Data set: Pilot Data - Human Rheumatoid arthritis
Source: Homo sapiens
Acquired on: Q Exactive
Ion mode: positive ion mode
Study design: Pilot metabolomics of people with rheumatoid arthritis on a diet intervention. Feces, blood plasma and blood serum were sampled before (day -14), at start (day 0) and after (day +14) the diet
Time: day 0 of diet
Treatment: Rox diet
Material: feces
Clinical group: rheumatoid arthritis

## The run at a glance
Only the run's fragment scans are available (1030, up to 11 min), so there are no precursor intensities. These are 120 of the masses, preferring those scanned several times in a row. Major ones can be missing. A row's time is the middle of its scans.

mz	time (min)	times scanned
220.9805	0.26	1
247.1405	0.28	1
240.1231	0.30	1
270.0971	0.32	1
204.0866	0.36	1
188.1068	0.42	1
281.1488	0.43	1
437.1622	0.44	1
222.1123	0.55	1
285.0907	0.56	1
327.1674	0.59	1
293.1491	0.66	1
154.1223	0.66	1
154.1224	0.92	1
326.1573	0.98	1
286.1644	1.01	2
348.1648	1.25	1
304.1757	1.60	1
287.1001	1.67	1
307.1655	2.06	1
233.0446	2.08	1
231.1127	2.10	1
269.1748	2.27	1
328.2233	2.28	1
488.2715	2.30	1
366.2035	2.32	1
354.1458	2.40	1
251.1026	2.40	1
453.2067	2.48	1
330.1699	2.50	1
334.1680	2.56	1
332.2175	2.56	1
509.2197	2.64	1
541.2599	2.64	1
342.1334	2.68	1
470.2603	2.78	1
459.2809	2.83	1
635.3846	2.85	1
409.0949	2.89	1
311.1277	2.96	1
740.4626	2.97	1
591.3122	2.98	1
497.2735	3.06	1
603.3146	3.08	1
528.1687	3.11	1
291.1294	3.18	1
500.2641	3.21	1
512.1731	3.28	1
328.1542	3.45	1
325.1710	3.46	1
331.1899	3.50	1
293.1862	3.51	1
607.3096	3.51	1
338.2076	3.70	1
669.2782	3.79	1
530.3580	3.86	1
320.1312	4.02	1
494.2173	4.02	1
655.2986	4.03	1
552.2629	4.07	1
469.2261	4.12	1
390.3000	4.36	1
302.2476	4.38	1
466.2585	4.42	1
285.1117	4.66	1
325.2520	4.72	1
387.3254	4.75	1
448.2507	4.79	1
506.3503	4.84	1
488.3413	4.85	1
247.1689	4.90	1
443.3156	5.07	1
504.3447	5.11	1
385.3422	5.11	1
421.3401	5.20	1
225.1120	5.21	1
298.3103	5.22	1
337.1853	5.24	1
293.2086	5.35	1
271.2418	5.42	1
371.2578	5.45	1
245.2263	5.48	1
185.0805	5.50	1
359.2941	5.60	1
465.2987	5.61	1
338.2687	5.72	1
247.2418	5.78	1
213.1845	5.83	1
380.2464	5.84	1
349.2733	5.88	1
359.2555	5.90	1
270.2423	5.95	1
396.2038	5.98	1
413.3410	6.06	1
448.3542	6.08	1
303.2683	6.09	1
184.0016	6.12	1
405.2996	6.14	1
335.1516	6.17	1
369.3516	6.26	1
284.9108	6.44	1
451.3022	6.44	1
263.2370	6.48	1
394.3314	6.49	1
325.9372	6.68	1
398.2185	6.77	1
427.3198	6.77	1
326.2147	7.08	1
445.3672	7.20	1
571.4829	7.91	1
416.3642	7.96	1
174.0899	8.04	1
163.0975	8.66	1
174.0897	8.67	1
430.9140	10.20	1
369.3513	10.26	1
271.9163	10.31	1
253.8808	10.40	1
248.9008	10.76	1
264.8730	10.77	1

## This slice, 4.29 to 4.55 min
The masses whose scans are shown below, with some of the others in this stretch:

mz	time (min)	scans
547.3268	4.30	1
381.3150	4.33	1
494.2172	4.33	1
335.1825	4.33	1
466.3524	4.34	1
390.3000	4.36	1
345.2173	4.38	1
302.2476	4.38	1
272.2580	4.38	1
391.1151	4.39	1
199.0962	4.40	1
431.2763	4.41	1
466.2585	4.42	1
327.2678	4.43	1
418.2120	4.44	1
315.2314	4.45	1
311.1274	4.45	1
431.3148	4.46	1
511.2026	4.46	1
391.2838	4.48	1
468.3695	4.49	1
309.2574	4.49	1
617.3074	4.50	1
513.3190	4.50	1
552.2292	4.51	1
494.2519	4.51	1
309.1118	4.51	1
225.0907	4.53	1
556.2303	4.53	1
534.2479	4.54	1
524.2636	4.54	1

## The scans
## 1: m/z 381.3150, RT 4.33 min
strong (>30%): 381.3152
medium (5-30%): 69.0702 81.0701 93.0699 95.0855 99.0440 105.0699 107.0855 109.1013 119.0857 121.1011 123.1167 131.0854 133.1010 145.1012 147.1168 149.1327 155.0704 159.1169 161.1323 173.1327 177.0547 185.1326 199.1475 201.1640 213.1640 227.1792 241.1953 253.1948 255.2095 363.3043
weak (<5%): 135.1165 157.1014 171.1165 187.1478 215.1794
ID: C27H41O+; most likely C27H44O3 as [M+H-2H2O]+. No structure assigned. Likely class: Steroids and steroid derivatives.
Assigned peaks:
  381.3152 C27H41O+ (precursor)
  363.3043 C27H39+ (loss of H2O)
  253.1948 C19H25+
  241.1953 C18H25+
  227.1792 C17H23+
  215.1794 C16H23+
  213.1640 C16H21+
  201.1640 C15H21+
  199.1475 C15H19+
  187.1478 C14H19+
  185.1326 C14H17+
  173.1327 C13H17+
  171.1165 C13H15+
  161.1323 C12H17+
  159.1169 C12H15+
  157.1014 C12H13+
  149.1327 C11H17+
  147.1168 C11H15+
  145.1012 C11H13+
  135.1165 C10H15+
  133.1010 C10H13+
  131.0854 C10H11+
  123.1167 C9H15+
  121.1011 C9H13+
  119.0857 C9H11+
  109.1013 C8H13+
  107.0855 C8H11+
  105.0699 C8H9+
  95.0855 C7H11+
  93.0699 C7H9+
  81.0701 C6H9+
  69.0702 C5H9+

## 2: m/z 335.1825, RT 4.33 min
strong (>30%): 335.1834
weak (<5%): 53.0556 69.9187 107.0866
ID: Ion formula probably C17H28NaO5+.

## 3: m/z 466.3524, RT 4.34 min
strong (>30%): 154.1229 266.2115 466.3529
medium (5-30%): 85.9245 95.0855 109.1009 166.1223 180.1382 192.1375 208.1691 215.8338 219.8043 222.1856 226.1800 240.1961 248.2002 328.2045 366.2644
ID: Ion formula probably C27H48NO5+.
Assigned peaks:
  466.3529 C27H48NO5+ (precursor)
  366.2644 C21H36NO4+
  266.2115 C16H28NO2+
  248.2002 C16H26NO+
  240.1961 C14H26NO2+
  226.1800 C13H24NO2+
  222.1856 C14H24NO+
  208.1691 C13H22NO+
  192.1375 C12H18NO+
  180.1382 C11H18NO+
  166.1223 C10H16NO+
  154.1229 C9H16NO+
  109.1009 C8H13+
  95.0855 C7H11+

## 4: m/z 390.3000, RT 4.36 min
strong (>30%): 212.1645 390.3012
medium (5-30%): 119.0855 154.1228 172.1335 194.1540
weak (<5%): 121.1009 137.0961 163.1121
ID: The ion is C24H40NO3+.
Assigned peaks:
  390.3012 C24H40NO3+ (precursor)
  212.1645 C12H22NO2+
  194.1540 C12H20NO+
  172.1335 C9H18NO2+
  154.1228 C9H16NO+
  137.0961 C9H13O+
  119.0855 C9H11+

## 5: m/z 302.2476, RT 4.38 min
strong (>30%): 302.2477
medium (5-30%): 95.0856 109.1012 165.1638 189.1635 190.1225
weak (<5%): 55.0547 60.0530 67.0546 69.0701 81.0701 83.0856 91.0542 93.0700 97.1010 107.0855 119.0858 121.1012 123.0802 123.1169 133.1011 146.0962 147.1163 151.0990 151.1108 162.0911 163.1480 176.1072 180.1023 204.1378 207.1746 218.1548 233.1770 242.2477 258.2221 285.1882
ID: Ion formula probably C20H32NO+.
Assigned peaks:
  302.2477 C20H32NO+ (precursor)
  258.2221 C18H28N+ (loss of C2H4O)
  218.1548 C14H20NO+ (loss of C6H12)
  207.1746 C14H23O+ (loss of C6H9N)
  204.1378 C13H18NO+ (loss of C7H14)
  190.1225 C12H16NO+
  189.1635 C14H21+
  176.1072 C11H14NO+
  165.1638 C12H21+
  163.1480 C12H19+
  162.0911 C10H12NO+
  151.1108 C10H15O+
  151.0990 C9H13NO+•
  147.1163 C11H15+
  146.0962 C10H12N+
  133.1011 C10H13+
  123.1169 C9H15+
  123.0802 C8H11O+
  121.1012 C9H13+
  119.0858 C9H11+
  109.1012 C8H13+
  107.0855 C8H11+
  97.1010 C7H13+
  95.0856 C7H11+
  93.0700 C7H9+
  91.0542 C7H7+
  83.0856 C6H11+
  81.0701 C6H9+
  69.0701 C5H9+
  67.0546 C5H7+
  55.0547 C4H7+

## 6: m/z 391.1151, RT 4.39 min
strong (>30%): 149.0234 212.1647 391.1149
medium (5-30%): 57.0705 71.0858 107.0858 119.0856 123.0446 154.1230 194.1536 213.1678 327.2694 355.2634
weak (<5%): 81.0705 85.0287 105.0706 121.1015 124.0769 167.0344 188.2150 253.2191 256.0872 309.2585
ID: The ion is C21H20NaO6+.

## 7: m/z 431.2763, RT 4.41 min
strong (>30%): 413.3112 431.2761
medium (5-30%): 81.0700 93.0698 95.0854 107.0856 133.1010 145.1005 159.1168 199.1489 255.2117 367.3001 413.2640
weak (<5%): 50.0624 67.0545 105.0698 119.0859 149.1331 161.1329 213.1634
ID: Ion formula probably C24H40NaO5+. Likely class: Steroids and steroid derivatives.
Assigned peaks:
  431.2761 C24H40NaO5+ (precursor)
  213.1634 C16H21+
  199.1489 C15H19+
  161.1329 C12H17+
  159.1168 C12H15+
  149.1331 C11H17+
  145.1005 C11H13+
  133.1010 C10H13+
  119.0859 C9H11+
  107.0856 C8H11+
  105.0698 C8H9+
  95.0854 C7H11+
  93.0698 C7H9+
  81.0700 C6H9+
  67.0545 C5H7+

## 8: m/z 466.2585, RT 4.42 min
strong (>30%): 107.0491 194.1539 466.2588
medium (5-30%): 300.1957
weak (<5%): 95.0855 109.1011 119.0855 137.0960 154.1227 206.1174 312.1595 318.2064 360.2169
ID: Ion formula probably C28H36NO5+.
Assigned peaks:
  466.2588 C28H36NO5+ (precursor)
  318.2064 C19H28NO3+
  300.1957 C19H26NO2+
  194.1539 C12H20NO+
  107.0491 C7H7O+
  95.0855 C7H11+

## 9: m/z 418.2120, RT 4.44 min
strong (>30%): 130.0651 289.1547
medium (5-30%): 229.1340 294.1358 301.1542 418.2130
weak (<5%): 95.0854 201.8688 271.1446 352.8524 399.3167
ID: C25H28N3O3+; most likely C25H27N3O3 as [M+H]+. No structure assigned.
Assigned peaks:
  418.2130 C25H28N3O3+ (precursor)
  301.1542 C17H21N2O3+
  294.1358 C18H18N2O2+•
  289.1547 C16H21N2O3+
  229.1340 C14H17N2O+
  130.0651 C9H8N+

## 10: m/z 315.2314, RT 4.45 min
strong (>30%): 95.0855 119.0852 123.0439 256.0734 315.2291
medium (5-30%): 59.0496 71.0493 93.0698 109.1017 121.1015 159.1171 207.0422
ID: C21H31O2+; most likely C21H30O2 as [M+H]+. No structure assigned.
Assigned peaks:
  315.2291 C21H31O2+ (precursor)
  159.1171 C12H15+
  123.0439 C7H7O2+
  121.1015 C9H13+
  119.0852 C9H11+
  109.1017 C8H13+
  95.0855 C7H11+
  93.0698 C7H9+
  71.0493 C4H7O+
  59.0496 C3H7O+

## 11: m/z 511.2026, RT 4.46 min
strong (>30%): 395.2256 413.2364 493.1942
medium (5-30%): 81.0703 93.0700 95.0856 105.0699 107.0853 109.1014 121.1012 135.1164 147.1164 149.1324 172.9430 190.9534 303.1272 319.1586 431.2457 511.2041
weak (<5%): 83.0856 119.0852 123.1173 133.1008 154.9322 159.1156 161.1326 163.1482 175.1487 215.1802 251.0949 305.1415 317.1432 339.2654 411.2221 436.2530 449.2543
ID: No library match. Formula: undetermined. Mass differences fit SO3 to 431.2457. By mass alone: 149.1324 C11H17+, 147.1164 C11H15+, 135.1164 C10H15+, 121.1012 C9H13+, 109.1014 C8H13+, 107.0853 C8H11+, 105.0699 C8H9+, 95.0856 C7H11+, 93.0700 C7H9+, 81.0703 C6H9+.

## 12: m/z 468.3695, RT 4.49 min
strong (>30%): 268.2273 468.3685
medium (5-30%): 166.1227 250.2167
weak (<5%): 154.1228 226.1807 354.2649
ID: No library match. Ranked ion formulas (unconfirmed): C27H50NO5+, score 0.46. By mass alone: 166.1227 C10H16NO+.

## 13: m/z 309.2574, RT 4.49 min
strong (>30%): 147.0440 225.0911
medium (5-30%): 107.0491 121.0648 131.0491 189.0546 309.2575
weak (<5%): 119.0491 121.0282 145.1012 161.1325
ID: The ion is C23H33+. Another ion of the same compound would help confirm this. Some main peaks are unassigned, so the spectrum may be mixed.

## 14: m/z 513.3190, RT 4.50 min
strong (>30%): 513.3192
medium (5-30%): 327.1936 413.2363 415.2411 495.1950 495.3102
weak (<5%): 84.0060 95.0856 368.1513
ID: Ion formula probably C29H46NaO6+.

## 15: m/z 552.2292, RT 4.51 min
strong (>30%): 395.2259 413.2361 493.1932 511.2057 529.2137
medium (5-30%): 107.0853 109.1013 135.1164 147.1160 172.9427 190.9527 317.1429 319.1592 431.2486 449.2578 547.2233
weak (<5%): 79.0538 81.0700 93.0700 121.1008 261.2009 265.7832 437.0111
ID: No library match. Formula: undetermined. By mass alone: 135.1164 C10H15+, 109.1013 C8H13+, 107.0853 C8H11+.

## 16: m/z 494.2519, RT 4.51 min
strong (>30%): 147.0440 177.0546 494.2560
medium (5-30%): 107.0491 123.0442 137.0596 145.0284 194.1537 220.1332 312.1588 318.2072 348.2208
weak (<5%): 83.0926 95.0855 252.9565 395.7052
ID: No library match. Ranked ion formulas (unconfirmed): C22H41NO9P+, score 0.26; C29H36NO6+, score 0.14. By mass alone: 123.0442 C7H7O2+, 107.0491 C7H7O+.

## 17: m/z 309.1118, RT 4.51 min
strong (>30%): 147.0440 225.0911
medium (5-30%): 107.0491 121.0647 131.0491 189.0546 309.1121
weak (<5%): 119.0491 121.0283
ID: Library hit: Bisdemethoxycurcumin; C19H16O4; [M+H]+; O=C(C=Cc1ccc(O)cc1)CC(=O)C=Cc1ccc(O)cc1. Alternative with the same formula: 5-hydroxy-1,7-bis(4-hydroxyphenyl)hepta-1,4,6-trien-3-one (O=C(C=Cc1ccc(O)cc1)C=C(O)C=Cc1ccc(O)cc1). Belongs to Diarylheptanoids.
Assigned peaks:
  309.1121 C19H17O4+ (precursor)
  225.0911 C15H13O2+ (loss of C4H4O2)
  189.0546 C11H9O3+
  147.0440 C9H7O2+
  131.0491 C9H7O+
  121.0647 C8H9O+
  121.0283 C7H5O2+
  119.0491 C8H7O+
  107.0491 C7H7O+

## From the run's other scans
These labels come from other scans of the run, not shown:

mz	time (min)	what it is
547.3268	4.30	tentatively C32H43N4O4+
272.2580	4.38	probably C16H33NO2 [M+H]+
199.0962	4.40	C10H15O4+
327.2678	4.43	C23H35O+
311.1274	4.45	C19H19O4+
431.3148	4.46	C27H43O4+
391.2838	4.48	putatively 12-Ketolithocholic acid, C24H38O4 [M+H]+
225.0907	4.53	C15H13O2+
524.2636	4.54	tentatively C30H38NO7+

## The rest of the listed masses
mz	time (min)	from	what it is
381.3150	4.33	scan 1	probably C27H44O3 [M+H-2H2O]+
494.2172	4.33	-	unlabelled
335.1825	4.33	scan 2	tentatively C17H28NaO5+
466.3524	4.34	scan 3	tentatively C27H48NO5+
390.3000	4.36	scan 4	C24H40NO3+
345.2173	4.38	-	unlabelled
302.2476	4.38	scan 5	tentatively C20H32NO+
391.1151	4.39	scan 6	probably C21H20NaO6+
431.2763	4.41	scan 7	tentatively C24H40NaO5+
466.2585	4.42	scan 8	tentatively C28H36NO5+
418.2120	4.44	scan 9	probably C25H27N3O3 [M+H]+
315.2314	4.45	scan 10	probably C21H30O2 [M+H]+
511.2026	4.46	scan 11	unlabelled
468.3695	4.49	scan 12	unlabelled
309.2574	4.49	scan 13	probably C23H33+ (the spectrum may be mixed)
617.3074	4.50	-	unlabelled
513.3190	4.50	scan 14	tentatively C29H46NaO6+
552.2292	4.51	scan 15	unlabelled
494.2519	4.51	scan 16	unlabelled
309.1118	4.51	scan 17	putatively Bisdemethoxycurcumin or an isomer, C19H16O4 [M+H]+
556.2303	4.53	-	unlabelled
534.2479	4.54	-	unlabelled